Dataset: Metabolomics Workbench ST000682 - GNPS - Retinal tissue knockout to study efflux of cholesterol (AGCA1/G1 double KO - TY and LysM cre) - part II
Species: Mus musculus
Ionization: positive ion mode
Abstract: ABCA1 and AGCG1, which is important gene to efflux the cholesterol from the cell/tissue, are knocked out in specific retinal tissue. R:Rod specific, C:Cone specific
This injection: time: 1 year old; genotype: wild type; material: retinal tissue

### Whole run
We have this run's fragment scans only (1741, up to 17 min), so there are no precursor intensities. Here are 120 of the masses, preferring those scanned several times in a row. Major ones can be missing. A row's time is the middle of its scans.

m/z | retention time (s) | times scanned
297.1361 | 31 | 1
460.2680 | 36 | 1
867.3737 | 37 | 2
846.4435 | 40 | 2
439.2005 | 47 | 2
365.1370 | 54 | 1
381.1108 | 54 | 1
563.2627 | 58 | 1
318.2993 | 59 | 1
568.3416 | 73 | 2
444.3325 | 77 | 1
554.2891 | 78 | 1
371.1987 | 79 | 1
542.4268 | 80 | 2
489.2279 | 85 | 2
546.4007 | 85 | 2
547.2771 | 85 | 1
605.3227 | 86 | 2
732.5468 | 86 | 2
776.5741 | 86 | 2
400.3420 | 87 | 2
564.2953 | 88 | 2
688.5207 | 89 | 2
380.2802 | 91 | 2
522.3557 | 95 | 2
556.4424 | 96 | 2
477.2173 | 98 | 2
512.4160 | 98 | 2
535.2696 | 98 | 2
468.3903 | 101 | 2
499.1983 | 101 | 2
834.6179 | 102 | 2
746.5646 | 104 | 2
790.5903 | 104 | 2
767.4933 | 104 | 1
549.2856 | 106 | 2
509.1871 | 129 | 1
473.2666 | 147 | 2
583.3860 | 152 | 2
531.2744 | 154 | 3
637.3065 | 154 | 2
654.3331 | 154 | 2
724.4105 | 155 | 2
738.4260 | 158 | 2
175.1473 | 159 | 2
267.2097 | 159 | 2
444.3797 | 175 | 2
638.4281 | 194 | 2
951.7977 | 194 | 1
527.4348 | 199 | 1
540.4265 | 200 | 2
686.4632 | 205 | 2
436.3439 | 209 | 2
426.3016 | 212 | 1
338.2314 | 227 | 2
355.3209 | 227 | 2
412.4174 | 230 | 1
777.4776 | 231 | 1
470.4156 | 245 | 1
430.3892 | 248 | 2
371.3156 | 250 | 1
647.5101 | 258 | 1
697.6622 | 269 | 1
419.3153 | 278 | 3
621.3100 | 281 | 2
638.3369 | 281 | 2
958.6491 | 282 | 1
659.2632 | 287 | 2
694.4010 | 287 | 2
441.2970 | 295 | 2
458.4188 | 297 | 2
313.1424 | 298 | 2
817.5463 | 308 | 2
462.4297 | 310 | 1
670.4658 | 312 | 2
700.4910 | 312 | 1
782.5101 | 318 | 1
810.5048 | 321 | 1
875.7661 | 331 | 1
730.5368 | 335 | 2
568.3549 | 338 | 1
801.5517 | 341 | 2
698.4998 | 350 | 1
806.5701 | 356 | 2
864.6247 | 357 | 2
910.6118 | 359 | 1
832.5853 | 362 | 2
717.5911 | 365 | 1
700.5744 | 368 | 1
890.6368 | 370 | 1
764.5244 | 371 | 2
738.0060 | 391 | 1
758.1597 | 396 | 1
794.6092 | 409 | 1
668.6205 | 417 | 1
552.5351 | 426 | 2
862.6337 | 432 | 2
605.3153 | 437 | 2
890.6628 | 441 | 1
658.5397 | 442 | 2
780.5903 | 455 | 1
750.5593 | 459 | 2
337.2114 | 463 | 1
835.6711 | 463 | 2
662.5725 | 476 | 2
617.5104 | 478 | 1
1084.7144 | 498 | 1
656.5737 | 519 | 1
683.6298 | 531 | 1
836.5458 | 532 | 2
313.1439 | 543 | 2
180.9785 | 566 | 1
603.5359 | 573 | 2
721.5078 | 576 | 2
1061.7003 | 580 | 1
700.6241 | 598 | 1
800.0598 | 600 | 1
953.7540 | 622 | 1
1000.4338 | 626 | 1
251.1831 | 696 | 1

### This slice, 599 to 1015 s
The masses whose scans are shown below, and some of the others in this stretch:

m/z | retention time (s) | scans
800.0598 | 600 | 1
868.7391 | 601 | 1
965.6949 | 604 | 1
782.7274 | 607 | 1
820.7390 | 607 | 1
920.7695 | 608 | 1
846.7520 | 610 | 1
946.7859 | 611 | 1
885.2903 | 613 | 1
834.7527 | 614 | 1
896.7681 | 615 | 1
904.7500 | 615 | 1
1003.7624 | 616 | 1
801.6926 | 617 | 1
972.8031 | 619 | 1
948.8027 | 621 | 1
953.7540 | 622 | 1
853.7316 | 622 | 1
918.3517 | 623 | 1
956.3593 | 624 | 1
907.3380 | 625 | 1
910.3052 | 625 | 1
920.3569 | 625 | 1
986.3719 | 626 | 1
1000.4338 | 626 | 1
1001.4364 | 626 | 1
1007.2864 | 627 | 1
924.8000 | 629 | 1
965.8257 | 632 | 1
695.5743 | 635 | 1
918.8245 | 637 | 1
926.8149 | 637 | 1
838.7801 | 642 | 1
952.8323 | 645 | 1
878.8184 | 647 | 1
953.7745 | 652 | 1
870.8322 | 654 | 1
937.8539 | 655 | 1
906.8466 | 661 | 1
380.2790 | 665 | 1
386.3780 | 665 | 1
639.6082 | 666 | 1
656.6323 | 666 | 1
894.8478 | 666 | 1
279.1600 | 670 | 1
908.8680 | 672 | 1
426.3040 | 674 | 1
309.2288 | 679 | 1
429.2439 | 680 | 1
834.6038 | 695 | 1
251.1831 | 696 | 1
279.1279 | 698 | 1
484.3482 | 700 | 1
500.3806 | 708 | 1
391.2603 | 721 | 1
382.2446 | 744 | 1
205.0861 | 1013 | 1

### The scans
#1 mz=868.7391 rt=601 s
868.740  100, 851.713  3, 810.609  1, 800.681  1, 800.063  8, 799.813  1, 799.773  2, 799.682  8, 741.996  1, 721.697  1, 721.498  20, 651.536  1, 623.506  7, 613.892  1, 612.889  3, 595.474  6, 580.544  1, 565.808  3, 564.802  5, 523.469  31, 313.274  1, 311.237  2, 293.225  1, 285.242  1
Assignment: Lipid: TG 52:6 (C55H94O6, [M+NH4]+). Sum composition; the individual chains are not resolved.
Peak formulas, by exact mass:
  311.237: C22H31O+
  523.469: C33H63O4+
  595.474: C39H63O4+
  623.506: C41H67O4+
  799.682: C51H91O6+ (C4H7N lost)
  851.713: C55H95O6+ (NH3 lost)
  868.740: precursor

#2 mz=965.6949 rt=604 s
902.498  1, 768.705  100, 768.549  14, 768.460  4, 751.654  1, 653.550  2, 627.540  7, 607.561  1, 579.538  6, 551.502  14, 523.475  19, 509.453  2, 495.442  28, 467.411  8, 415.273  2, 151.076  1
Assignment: Tentative composition C61H98KO6+.
Peak formulas, by exact mass:
  467.411: C29H55O4+
  495.442: C31H59O4+
  551.502: C35H67O4+
  579.538: C37H71O4+
  627.540: C41H71O4+

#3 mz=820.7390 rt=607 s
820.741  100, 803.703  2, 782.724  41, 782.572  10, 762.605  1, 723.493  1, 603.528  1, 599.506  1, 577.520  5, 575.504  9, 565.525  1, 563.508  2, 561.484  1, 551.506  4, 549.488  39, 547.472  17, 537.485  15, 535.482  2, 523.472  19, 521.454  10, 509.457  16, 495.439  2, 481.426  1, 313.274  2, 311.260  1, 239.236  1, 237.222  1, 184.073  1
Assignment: Composition C51H98NO6+; not identified further.
Peak formulas, by exact mass:
  495.439: C31H59O4+
  509.457: C32H61O4+
  521.454: C33H61O4+
  523.472: C33H63O4+
  537.485: C34H65O4+
  547.472: C35H63O4+
  549.488: C35H65O4+
  551.506: C35H67O4+
  575.504: C37H67O4+
  577.520: C37H69O4+
  782.724: C48H96NO6+ (C3H2 lost)
  820.741: precursor

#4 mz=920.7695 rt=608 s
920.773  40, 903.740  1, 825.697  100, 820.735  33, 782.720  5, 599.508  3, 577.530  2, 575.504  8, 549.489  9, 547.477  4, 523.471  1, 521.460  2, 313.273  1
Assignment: Composition C59H102NO6+; not identified further. Class: Glycerolipids.
Peak formulas, by exact mass:
  549.489: C35H65O4+
  575.504: C37H67O4+
  825.697: C53H93O6+ (C6H9N lost)
  920.773: precursor

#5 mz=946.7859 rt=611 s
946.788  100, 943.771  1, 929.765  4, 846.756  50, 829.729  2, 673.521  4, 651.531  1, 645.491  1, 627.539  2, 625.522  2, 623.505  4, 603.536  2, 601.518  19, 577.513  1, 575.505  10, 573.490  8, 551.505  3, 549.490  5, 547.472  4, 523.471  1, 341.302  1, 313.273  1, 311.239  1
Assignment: Composition C61H104NO6+; not identified further. Class: Glycerolipids.
Peak formulas, by exact mass:
  547.472: C35H63O4+
  549.490: C35H65O4+
  551.505: C35H67O4+
  573.490: C37H65O4+
  575.505: C37H67O4+
  601.518: C39H69O4+
  623.505: C41H67O4+
  625.522: C41H69O4+
  673.521: C45H69O4+
  929.765: C61H101O6+ (NH3 lost)
  946.788: precursor

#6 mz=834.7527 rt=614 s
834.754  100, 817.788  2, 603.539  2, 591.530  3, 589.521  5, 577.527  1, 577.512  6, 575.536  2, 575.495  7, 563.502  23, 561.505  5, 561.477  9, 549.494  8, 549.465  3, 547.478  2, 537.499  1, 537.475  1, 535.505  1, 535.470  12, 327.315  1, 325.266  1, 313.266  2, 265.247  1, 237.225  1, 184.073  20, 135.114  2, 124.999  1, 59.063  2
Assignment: The ion is best explained as C52H100NO6+.
Peak formulas, by exact mass:
  535.470: C34H63O4+
  563.502: C36H67O4+
  575.536: C38H71O3+
  589.521: C38H69O4+
  603.539: C39H71O4+
  834.754: precursor

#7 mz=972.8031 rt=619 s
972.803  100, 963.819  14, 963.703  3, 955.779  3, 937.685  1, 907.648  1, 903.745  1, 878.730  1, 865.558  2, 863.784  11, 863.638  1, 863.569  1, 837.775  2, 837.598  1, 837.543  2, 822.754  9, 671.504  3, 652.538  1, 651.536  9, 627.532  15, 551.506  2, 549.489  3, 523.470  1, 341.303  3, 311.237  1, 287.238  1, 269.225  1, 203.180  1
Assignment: Composition C63H106NO6+; not identified further. Class: Glycerolipids.
Peak formulas, by exact mass:
  203.180: C15H23+
  269.225: C20H29+
  287.238: C20H31O+
  311.237: C22H31O+
  341.303: C21H41O3+
  549.489: C35H65O4+
  551.506: C35H67O4+
  627.532: C41H71O4+
  651.536: C43H71O4+
  671.504: C45H67O4+
  837.775: C56H101O4+
  863.784: C58H103O4+
  878.730: C56H96NO6+ (C7H10 lost)
  903.745: C59H99O6+ (C4H7N lost)
  955.779: C63H103O6+ (NH3 lost)
  972.803: precursor

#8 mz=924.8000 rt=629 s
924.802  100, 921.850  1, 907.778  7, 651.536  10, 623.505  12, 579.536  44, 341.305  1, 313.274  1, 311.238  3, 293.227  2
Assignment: Lipid: TG 56:6 (C59H102O6, [M+NH4]+). Sum composition; the individual chains are not resolved.
Peak formulas, by exact mass:
  311.238: C22H31O+
  579.536: C37H71O4+
  623.505: C41H67O4+
  651.536: C43H71O4+
  907.778: C59H103O6+ (NH3 lost)
  924.802: precursor

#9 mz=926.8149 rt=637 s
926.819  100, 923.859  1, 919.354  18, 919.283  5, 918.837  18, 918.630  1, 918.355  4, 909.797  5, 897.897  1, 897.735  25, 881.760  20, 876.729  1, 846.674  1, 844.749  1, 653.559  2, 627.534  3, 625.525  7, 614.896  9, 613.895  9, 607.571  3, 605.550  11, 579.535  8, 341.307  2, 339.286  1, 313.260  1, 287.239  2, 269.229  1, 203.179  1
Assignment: triacylglycerol; TG 56:5; C59H104O6; [M+NH4]+.
Peak formulas, by exact mass:
  269.229: C20H29+
  287.239: C20H31O+
  341.307: C21H41O3+
  579.535: C37H71O4+
  605.550: C39H73O4+
  625.525: C41H69O4+
  627.534: C41H71O4+
  844.749: C57H98NO3+
  881.760: C57H101O6+ (C2H7N lost)
  909.797: C59H105O6+ (NH3 lost)
  926.819: precursor

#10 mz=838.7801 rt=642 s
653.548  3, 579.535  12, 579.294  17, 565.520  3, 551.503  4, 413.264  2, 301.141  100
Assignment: Composition C52H104NO6+; not identified further.

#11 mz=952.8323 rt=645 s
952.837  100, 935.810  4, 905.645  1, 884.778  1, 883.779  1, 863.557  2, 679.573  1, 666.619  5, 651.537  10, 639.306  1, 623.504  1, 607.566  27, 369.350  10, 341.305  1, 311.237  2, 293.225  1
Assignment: [M+NH4]+ of TG 58:6, C61H106O6 (rule-based lipid annotation).
Peak formulas, by exact mass:
  311.237: C22H31O+
  369.350: C27H45+
  607.566: C39H75O4+
  623.504: C41H67O4+
  651.537: C43H71O4+
  666.619: C45H80NO2+
  935.810: C61H107O6+ (NH3 lost)
  952.837: precursor

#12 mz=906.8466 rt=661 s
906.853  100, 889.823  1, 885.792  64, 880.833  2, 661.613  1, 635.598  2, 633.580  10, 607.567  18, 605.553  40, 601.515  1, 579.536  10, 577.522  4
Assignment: Lipid: TG 54:1 (C57H108O6, [M+NH4]+). Sum composition; the individual chains are not resolved.
Peak formulas, by exact mass:
  577.522: C37H69O4+
  579.536: C37H71O4+
  605.553: C39H73O4+
  607.567: C39H75O4+
  633.580: C41H77O4+
  906.853: precursor

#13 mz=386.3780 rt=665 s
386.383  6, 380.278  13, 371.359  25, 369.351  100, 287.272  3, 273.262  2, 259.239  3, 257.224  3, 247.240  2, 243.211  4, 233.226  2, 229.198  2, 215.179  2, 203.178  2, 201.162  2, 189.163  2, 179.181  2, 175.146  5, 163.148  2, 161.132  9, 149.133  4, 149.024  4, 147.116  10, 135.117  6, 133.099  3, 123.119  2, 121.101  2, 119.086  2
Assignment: Composition C27H48N+; not identified further. Class: Steroids and steroid derivatives.
Peak formulas, by exact mass:
  135.117: C10H15+
  147.116: C11H15+
  161.132: C12H17+
  243.211: C18H27+
  369.351: C27H45+ (NH3 lost)

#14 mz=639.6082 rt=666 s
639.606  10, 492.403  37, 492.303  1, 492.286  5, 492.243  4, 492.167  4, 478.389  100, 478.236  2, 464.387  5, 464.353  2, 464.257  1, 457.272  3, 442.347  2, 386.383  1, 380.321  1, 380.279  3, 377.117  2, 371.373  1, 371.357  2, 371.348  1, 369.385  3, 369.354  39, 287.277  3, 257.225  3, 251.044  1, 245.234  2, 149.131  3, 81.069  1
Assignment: Tentative composition C44H79O2+. Some main peaks are unassigned, so the spectrum may be mixed.

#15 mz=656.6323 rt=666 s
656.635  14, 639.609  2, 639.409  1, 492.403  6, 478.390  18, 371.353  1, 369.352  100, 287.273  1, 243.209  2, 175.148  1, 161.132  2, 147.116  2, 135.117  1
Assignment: Fragments are those of a cholesteryl ester. Mass fits CE 17:0, C44H78O2, as [M+NH4]+. Branching and the place of the chain on the backbone are not determined.
Peak formulas, by exact mass:
  369.352: C27H45+
  656.635: precursor

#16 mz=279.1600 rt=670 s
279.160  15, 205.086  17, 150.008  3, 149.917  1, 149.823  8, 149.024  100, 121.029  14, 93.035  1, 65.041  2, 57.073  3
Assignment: Ion C16H23O4+, likely [M+H]+ of C16H22O4; structure open. Class: Benzene and substituted derivatives.
Possible structures for C16H22O4 [M+H]+ (probability):
  42% Octyl hydrogen phthalate, CCCCCCCCOC(=O)c1ccccc1C(=O)O
  20% Dibutyl phthalate, CCCCOC(=O)c1ccccc1C(=O)OCCCC
  5% Diisobutyl phthalate, CC(C)COC(=O)c1ccccc1C(=O)OCC(C)C
  33% something else
Peak formulas, by exact mass:
  121.029: C7H5O2+
  149.024: C8H5O3+
  205.086: C12H13O3+ (C4H10O lost)
  279.160: precursor

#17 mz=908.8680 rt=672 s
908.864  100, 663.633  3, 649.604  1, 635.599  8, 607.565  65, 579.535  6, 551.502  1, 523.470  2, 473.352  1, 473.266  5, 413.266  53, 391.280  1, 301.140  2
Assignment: Level 3: TG 54:0 | C57H110O6 | [M+NH4]+. Sum composition; the individual chains are not resolved.
Peak formulas, by exact mass:
  579.535: C37H71O4+
  607.565: C39H75O4+
  635.599: C41H79O4+
  663.633: C43H83O4+
  908.864: precursor

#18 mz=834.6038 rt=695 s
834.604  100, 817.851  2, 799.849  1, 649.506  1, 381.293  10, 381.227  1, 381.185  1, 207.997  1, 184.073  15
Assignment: Lipid: PC 40:6 (C48H84NO8P, [M+H]+). Only the total of carbons and double bonds is known.
Peak formulas, by exact mass:
  184.073: C5H15NO4P+
  834.604: precursor

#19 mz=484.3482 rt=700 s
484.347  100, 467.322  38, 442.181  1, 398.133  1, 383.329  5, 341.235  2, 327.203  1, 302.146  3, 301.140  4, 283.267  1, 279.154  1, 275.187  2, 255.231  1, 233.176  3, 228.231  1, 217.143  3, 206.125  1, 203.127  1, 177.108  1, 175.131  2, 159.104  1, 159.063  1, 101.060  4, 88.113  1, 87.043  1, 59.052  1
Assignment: Neutral losses: NH3 to 467.322.

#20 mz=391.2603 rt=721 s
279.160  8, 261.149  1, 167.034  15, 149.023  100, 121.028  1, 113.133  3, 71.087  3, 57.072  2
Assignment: Formula candidates: C22H35N2O4+, score 0.27.

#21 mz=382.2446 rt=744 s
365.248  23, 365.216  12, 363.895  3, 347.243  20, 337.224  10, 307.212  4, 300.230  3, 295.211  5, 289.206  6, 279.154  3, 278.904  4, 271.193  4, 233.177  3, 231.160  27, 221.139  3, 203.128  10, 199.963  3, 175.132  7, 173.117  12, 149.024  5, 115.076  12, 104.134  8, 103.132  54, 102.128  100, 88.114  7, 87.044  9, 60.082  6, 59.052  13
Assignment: Small ions: 102.128 C6H16N+, 87.044 C4H7O2+.

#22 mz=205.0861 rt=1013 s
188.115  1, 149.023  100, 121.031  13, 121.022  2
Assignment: Composition C12H13O3+; not identified further.
Possible structures for C12H14O4 [M+H-H2O]+ (probability):
  42% Monobutyl phthalate, CCCCOC(=O)c1ccccc1C(=O)O
  58% something else
Peak formulas, by exact mass:
  149.023: C8H5O3+ (C4H8 lost)

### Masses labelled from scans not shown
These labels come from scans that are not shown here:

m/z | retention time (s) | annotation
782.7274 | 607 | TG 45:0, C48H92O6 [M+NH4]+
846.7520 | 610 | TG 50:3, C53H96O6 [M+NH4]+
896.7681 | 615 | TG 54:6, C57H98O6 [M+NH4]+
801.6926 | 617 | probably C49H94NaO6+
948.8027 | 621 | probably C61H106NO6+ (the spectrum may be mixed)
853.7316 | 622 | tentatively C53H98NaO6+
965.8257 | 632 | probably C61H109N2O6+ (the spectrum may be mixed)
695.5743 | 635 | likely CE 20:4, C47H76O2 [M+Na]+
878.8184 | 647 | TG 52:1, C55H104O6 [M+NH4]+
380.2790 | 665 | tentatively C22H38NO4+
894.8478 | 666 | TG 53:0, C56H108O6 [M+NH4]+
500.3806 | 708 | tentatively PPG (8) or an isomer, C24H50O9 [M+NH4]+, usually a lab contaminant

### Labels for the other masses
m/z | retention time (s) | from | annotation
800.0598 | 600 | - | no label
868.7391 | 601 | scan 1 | TG 52:6, C55H94O6 [M+NH4]+
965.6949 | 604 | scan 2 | tentatively C61H98KO6+
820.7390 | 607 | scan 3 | C51H98NO6+
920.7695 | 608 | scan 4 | C59H102NO6+
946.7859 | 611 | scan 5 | C61H104NO6+
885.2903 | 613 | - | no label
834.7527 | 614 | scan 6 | C52H100NO6+
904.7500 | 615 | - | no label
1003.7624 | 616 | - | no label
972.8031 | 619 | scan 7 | C63H106NO6+
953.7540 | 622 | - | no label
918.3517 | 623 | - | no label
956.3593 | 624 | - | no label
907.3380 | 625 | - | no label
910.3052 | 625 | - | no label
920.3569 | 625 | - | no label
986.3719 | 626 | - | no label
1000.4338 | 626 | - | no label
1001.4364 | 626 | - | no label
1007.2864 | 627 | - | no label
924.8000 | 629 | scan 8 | TG 56:6, C59H102O6 [M+NH4]+
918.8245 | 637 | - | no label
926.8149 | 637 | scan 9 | TG 56:5, C59H104O6 [M+NH4]+
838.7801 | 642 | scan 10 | probably C52H104NO6+
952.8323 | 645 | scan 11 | TG 58:6, C61H106O6 [M+NH4]+
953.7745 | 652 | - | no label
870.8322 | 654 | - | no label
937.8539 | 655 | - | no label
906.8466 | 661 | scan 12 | TG 54:1, C57H108O6 [M+NH4]+
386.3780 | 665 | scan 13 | C27H48N+
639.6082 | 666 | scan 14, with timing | probably [M+H]+ of the molecule that gives 656.6323 (CE 17:0)
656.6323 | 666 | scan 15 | CE 17:0, C44H78O2 [M+NH4]+
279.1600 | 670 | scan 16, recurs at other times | probably C16H22O4 [M+H]+ (perhaps background, or a peak's tail)
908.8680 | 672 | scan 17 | TG 54:0, C57H110O6 [M+NH4]+
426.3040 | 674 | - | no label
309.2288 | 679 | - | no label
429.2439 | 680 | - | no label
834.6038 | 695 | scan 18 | PC 40:6, C48H84NO8P [M+H]+
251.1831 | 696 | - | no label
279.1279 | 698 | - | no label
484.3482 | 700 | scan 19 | no label
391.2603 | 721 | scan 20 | no label
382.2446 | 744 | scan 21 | no label
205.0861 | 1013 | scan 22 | C12H13O3+

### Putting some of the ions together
- At 666 s, 2 masses probably come from one molecule, CE 17:0 (C44H78O2): 656.6323 [M+NH4]+ and 639.6082 [M+H]+.